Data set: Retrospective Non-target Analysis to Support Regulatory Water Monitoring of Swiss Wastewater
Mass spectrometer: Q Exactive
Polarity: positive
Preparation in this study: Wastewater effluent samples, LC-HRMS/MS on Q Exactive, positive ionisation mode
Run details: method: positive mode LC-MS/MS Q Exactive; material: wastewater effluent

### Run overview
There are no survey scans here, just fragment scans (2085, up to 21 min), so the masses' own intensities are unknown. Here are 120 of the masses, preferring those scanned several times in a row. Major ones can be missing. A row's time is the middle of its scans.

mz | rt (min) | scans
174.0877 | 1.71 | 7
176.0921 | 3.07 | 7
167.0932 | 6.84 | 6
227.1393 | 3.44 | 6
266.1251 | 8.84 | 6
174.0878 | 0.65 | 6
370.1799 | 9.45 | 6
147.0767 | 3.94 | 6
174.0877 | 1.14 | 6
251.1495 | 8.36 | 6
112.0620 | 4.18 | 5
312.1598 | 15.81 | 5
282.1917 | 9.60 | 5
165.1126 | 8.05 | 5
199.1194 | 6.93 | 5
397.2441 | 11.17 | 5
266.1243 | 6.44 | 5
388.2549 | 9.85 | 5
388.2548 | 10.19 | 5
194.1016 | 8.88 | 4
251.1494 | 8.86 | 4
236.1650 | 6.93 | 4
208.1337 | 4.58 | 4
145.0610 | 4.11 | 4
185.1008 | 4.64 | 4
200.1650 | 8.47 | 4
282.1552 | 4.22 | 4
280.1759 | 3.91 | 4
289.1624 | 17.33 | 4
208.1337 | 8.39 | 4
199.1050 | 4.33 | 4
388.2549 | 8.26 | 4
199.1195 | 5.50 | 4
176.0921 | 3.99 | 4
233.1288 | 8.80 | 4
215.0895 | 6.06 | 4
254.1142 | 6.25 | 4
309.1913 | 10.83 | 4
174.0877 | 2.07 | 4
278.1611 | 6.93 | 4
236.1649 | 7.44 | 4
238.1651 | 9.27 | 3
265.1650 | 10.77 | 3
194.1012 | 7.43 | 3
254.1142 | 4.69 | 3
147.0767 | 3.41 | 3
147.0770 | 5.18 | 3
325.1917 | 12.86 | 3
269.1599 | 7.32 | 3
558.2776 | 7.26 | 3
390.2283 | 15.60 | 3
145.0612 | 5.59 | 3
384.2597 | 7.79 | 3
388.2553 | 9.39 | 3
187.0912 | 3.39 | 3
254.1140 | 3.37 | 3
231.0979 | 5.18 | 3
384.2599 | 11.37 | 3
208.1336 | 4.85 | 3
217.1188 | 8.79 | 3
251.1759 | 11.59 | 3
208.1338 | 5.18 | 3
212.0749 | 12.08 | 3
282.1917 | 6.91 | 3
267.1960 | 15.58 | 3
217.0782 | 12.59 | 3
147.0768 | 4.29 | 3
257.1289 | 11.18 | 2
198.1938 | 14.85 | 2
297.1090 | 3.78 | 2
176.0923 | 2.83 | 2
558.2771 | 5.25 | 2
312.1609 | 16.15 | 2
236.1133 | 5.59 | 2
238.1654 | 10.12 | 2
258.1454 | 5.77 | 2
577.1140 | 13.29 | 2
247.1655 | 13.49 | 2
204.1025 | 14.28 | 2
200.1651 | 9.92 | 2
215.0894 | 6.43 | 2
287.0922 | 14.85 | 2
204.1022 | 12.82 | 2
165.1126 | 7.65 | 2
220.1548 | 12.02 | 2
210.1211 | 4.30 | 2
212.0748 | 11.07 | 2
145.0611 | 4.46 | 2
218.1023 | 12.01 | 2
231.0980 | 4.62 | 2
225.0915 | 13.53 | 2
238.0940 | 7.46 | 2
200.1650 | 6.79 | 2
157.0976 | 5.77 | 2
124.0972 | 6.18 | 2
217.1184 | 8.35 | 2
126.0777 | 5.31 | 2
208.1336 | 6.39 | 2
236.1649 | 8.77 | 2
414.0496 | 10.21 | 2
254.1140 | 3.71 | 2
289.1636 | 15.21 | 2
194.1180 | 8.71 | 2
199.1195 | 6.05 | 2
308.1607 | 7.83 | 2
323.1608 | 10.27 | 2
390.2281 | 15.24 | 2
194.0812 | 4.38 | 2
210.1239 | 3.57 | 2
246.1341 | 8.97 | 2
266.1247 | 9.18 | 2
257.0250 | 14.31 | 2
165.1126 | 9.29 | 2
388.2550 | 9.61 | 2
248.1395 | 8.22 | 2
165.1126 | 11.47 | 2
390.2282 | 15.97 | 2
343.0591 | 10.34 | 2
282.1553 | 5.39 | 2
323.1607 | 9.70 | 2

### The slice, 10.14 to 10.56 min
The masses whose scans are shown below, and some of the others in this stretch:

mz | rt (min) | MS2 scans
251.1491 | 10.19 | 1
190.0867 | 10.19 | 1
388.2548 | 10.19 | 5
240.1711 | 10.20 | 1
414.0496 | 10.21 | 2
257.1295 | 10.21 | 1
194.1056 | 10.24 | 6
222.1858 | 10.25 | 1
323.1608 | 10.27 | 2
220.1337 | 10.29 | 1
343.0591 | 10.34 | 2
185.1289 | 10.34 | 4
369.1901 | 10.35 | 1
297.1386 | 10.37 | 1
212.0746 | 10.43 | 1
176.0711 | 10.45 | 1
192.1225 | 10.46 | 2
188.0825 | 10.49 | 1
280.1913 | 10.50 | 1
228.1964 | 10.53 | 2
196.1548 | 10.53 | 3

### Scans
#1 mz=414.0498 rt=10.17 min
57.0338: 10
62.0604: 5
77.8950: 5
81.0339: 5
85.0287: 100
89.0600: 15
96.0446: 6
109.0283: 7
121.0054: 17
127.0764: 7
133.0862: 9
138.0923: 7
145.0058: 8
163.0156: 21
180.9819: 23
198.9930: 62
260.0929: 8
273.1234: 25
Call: Ion formula C12H23Cl3NO8+; adduct and structure open. Estimated probability 1.00. Likely class: Organooxygen compounds.
Fragment ions:
- 57.0338 C3H5O+
- 81.0339 C5H5O+
- 85.0287 C4H5O2+
- 89.0600 C4H9O2+
- 109.0283 C6H5O2+
- 121.0054 C4H6ClO2+
- 127.0764 C7H11O2+
- 133.0862 C6H13O3+
- 145.0058 C6H6ClO2+
- 163.0156 C6H8ClO3+
- 180.9819 C6H7Cl2O2+
- 198.9930 C6H9Cl2O3+

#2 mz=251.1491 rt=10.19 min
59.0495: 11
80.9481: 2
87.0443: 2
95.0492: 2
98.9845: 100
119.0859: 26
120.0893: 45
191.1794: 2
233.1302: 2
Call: Fragments with one fitting formula: 59.0495 C3H7O+. Formula: undetermined. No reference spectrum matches.

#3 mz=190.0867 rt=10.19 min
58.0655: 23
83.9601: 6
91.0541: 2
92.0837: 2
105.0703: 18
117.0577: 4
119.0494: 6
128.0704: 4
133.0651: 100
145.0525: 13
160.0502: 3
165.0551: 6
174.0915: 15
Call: Ion formula C11H12NO2+; adduct and structure open. Estimated probability 0.98.
Fragment ions:
- 58.0655 C3H8N+
- 105.0703 C8H9+ (loss of C3H3NO2)
- 119.0494 C8H7O+ (loss of C3H5NO)
- 133.0651 C9H9O+ (loss of C2H3NO)
- 145.0525 C9H7NO+•

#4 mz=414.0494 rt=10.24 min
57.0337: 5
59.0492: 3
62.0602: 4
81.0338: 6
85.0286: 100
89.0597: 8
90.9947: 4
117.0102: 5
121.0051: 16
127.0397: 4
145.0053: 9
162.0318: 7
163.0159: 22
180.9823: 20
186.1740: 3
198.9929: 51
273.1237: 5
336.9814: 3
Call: Formula C12H19Cl3O8, ion [M+NH4]+. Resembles Sucralose (OCC1OC(OC2(CCl)OC(CCl)C(O)C2O)C(O)C(O)C1Cl) but not peak for peak; possibly an isomer.
Fragment ions:
- 85.0286 C4H5O2+
- 121.0051 C4H6ClO2+
- 127.0397 C6H7O3+
- 145.0053 C6H6ClO2+
- 162.0318 C6H9ClNO2+
- 163.0159 C6H8ClO3+
- 180.9823 C6H7Cl2O2+
- 198.9929 C6H9Cl2O3+

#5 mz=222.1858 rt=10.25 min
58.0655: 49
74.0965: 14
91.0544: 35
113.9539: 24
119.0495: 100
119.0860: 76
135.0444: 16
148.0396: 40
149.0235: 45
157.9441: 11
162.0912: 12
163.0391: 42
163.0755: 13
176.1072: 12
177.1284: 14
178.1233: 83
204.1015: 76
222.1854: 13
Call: Ion C14H24NO+, likely [M+H]+ of C14H23NO; structure open. Estimated probability 0.76.
Fragment ions:
- 58.0655 C3H8N+
- 74.0965 C4H12N+
- 91.0544 C7H7+
- 119.0495 C8H7O+
- 119.0860 C9H11+
- 177.1284 C12H17O+ (loss of C2H7N)
- 178.1233 C11H16NO+ (loss of C3H8)
- 222.1854 precursor
Structure candidates for C14H23NO [M+H]+, most likely first:
- Tapentadol, CCC(c1cccc(O)c1)C(C)CN(C)C 15%
- not listed 85%

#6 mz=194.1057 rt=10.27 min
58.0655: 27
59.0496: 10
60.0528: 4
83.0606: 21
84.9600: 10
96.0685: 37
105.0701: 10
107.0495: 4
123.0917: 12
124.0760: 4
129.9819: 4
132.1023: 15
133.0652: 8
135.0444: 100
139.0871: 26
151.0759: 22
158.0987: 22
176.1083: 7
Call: Fragments with one fitting formula: 151.0759 C9H11O2+, 139.0871 C7H11N2O+, 123.0917 C7H11N2+, 83.0606 C4H7N2+, 59.0496 C3H7O+, 58.0655 C3H8N+. Formula: undetermined. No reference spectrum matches.

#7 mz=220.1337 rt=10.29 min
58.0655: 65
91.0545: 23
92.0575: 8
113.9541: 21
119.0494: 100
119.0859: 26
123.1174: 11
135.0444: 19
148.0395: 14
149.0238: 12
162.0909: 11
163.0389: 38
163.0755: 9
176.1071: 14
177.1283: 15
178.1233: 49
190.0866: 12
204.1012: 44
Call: Ion formula C13H18NO2+; adduct and structure open. Estimated probability 0.95.
Fragment ions:
- 58.0655 C3H8N+
- 91.0545 C7H7+
- 119.0494 C8H7O+
- 119.0859 C9H11+
- 123.1174 C9H15+ (loss of C4H3NO2)
- 135.0444 C8H7O2+ (loss of C5H11N)
- 148.0395 C8H6NO2+ (loss of C5H12)
- 162.0909 C10H12NO+ (loss of C3H6O)
- 163.0755 C10H11O2+ (loss of C3H7N)
- 176.1071 C11H14NO+ (loss of C2H4O)
- 177.1283 C12H17O+ (loss of HNCO)
- 178.1233 C11H16NO+ (loss of C2H2O)
- 190.0866 C11H12NO2+ (loss of C2H6)

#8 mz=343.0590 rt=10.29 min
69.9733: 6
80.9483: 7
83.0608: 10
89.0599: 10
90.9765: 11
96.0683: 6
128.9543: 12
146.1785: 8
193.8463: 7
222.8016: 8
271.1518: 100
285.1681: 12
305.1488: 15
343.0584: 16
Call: Fragments with one fitting formula: 89.0599 C4H9O2+, 83.0608 C4H7N2+. Formula: undetermined. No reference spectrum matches.

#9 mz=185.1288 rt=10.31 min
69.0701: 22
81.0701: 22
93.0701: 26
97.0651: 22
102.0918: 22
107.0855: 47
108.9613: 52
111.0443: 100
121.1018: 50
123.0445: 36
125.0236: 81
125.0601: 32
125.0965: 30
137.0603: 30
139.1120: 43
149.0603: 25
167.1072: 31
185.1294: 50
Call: Ion formula probably C9H17N2O2+. This spectrum alone may not be enough to confirm it.

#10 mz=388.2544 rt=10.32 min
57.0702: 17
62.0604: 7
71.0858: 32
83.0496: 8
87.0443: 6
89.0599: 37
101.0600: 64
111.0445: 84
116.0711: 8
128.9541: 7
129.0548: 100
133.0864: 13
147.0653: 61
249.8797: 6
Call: Reads as magnesium adduct ion (MgC18H38NO6+). Estimated probability 0.58.

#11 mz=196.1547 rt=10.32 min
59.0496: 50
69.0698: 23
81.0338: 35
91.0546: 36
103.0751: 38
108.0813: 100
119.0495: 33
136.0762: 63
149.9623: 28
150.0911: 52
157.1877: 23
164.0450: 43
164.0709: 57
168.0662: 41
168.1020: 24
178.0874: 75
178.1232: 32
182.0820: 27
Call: Ion formula probably C8H22NO4+. This spectrum alone may not be enough to confirm it.

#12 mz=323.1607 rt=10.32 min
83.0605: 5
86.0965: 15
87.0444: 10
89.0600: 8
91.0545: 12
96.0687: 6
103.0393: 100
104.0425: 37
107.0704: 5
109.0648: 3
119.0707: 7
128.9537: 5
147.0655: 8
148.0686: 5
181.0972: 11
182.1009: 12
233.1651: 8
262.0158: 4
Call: Ion C16H23N2O5+, likely [M+H]+ of C16H22N2O5; structure open. This scan alone may not settle the call. Estimated probability 0.87.
Fragment ions:
- 83.0605 C4H7N2+
- 86.0965 C5H12N+
- 87.0444 C4H7O2+
- 89.0600 C4H9O2+
- 91.0545 C7H7+
- 103.0393 C4H7O3+
- 107.0704 C4H11O3+
- 119.0707 C5H11O3+
- 147.0655 C6H11O4+
- 181.0972 C9H13N2O2+
- 233.1651 C14H21N2O+ (loss of C2H2O4)

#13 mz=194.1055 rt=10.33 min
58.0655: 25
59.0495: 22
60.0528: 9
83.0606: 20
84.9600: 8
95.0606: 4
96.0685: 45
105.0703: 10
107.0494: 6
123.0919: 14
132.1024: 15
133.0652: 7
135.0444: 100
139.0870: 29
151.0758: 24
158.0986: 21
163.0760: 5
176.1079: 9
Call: Fragments with one fitting formula: 151.0758 C9H11O2+, 139.0870 C7H11N2O+, 123.0919 C7H11N2+, 83.0606 C4H7N2+, 59.0495 C3H7O+, 58.0655 C3H8N+. Formula: undetermined. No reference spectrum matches.

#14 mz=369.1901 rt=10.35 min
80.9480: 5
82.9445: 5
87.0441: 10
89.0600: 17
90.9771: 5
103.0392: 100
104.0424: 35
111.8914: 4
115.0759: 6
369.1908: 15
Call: Fragments with one fitting formula: 115.0759 C6H11O2+, 103.0392 C4H7O3+, 89.0600 C4H9O2+, 87.0441 C4H7O2+. Often a marker: 89.0600 (polyethylene glycol unit); isomers are possible. Formula: undetermined. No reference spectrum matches.

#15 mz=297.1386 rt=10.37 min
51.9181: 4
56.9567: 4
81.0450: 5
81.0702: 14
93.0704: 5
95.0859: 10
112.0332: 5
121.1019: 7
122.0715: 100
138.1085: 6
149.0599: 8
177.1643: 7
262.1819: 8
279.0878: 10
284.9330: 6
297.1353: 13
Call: Fragments with one fitting formula: 122.0715 C6H8N3+, 121.1019 C9H13+, 95.0859 C7H11+, 81.0702 C6H9+. Candidate ion formulas, none certain: C13H21N4O2S+ 0.46. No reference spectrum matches.

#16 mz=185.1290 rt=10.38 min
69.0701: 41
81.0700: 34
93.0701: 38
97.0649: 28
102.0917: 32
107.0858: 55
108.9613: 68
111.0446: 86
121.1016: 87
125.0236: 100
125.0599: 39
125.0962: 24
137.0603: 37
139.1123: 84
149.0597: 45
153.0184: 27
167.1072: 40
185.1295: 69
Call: Ion formula probably C9H17N2O2+. This spectrum alone may not be enough to confirm it.

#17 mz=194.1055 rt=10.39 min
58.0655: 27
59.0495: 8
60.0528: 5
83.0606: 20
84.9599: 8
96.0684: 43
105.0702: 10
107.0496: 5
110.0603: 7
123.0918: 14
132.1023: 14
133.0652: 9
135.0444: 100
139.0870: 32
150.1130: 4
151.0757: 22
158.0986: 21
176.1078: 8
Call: Fragments with one fitting formula: 139.0870 C7H11N2O+, 123.0918 C7H11N2+, 83.0606 C4H7N2+, 59.0495 C3H7O+, 58.0655 C3H8N+. Formula: undetermined. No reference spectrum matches.

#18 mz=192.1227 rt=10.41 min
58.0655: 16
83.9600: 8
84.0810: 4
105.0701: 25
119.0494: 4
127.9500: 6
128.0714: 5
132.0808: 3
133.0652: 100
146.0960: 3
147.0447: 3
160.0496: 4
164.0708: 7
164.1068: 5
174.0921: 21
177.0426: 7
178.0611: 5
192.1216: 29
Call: Fragments with one fitting formula: 58.0655 C3H8N+. Formula: undetermined. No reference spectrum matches.

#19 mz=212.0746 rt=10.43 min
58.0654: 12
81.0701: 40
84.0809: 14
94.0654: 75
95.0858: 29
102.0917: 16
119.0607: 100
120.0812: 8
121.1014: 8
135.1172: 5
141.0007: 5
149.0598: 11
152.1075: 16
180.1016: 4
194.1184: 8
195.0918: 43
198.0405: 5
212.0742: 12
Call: Fragments with one fitting formula: 152.1075 C9H14NO+, 121.1014 C9H13+, 120.0812 C8H10N+, 95.0858 C7H11+, 94.0654 C6H8N+, 84.0809 C5H10N+, 81.0701 C6H9+, 58.0654 C3H8N+. Formula: undetermined. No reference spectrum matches.

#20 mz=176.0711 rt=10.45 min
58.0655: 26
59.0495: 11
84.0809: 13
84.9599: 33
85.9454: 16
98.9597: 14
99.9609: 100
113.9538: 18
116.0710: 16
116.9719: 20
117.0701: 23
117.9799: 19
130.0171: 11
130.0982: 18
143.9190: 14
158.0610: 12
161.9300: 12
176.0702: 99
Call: Ion formula probably C10H10NO2+. This scan alone may not settle the call.

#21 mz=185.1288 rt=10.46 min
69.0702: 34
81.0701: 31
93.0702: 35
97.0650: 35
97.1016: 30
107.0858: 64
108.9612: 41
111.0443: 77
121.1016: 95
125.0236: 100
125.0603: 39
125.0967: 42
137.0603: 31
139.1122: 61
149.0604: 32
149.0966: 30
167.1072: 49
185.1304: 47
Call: Ion formula probably C9H17N2O2+. This spectrum alone may not be enough to confirm it. Estimated probability 0.74.
Fragment ions:
- 69.0702 C5H9+
- 81.0701 C6H9+
- 93.0702 C7H9+ (loss of C2H8N2O2)
- 97.0650 C6H9O+ (loss of C3H8N2O)
- 97.1016 C7H13+ (loss of C2H4N2O2)
- 107.0858 C8H11+ (loss of CH6N2O2)
- 111.0443 C6H7O2+ (loss of C3H10N2)
- 125.0603 C7H9O2+ (loss of C2H8N2)
- 125.0967 C8H13O+ (loss of CH4N2O)
- 185.1304 precursor

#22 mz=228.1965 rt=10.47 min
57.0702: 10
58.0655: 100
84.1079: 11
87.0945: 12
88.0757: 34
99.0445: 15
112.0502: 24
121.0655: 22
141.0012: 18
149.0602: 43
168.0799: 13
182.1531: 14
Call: Ion formula probably C13H26NO2+. Estimated probability 0.59.
Fragment ions:
- 57.0702 C4H9+
- 58.0655 C3H8N+
- 88.0757 C4H10NO+
- 99.0445 C5H7O2+
- 121.0655 C8H9O+

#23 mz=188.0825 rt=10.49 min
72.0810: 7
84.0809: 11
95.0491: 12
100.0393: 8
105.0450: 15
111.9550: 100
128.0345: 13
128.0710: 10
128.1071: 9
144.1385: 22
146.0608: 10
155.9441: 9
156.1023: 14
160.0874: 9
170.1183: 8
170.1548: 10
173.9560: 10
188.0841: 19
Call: Fragments with one fitting formula: 160.0874 C9H10N3+, 128.1071 C7H14NO+, 105.0450 C6H5N2+, 95.0491 C6H7O+, 84.0809 C5H10N+, 72.0810 C4H10N+. Formula: undetermined. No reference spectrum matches.

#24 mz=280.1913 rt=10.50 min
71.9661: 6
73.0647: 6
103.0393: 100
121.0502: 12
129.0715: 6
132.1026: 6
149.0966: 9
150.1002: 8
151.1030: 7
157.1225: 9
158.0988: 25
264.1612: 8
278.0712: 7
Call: Candidate ion formulas, none certain: C16H26NO3+ 0.59. The first would be C16H25NO3 as [M+H]+. Under C16H26NO3+: fragment formulas: 264.1612 C15H22NO3+, 157.1225 C9H17O2+, 149.0966 C10H13O+, 132.1026 C6H14NO2+, 103.0393 C4H7O3+, 73.0647 C4H9O+. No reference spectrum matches.

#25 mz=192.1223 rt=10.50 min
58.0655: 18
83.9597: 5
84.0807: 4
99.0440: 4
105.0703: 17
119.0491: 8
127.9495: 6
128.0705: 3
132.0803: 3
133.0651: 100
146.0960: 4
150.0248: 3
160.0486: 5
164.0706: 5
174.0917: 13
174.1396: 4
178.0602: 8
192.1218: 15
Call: Fragments with one fitting formula: 58.0655 C3H8N+. Formula: undetermined. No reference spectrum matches.

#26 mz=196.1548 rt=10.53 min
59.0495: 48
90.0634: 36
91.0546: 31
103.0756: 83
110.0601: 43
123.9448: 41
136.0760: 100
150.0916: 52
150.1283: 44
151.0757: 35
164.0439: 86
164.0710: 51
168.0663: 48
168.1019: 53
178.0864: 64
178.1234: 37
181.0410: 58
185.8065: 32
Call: Ion formula probably C8H22NO4+. This spectrum alone may not be enough to confirm it.

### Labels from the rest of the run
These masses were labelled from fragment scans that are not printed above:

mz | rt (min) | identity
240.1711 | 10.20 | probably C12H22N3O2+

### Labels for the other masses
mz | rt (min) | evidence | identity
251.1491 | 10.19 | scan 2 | unknown
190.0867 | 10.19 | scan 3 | C11H12NO2+
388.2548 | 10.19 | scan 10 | probably a magnesium adduct ion
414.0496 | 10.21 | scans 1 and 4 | tentatively Sucralose or an isomer, C12H19Cl3O8 [M+NH4]+
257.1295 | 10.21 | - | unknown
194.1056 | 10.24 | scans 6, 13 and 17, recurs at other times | unknown (perhaps background, or a peak's tail)
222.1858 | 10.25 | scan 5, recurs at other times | probably C14H23NO [M+H]+ (perhaps background, or a peak's tail)
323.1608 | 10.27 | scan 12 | probably C16H22N2O5 [M+H]+
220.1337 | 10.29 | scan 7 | C13H18NO2+
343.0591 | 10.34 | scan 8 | unknown
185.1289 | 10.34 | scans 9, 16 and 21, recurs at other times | tentatively C9H17N2O2+ (perhaps background, or a peak's tail)
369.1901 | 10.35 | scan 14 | unknown
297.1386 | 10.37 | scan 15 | unknown
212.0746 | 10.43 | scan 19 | unknown
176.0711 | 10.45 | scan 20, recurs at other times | tentatively C10H10NO2+ (perhaps background, or a peak's tail)
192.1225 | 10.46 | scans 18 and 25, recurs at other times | unknown (perhaps background, or a peak's tail)
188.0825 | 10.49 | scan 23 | unknown
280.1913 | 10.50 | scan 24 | unknown
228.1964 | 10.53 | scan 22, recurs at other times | tentatively C13H26NO2+ (perhaps background, or a peak's tail)
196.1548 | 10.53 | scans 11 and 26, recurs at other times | tentatively C8H22NO4+ (perhaps background, or a peak's tail)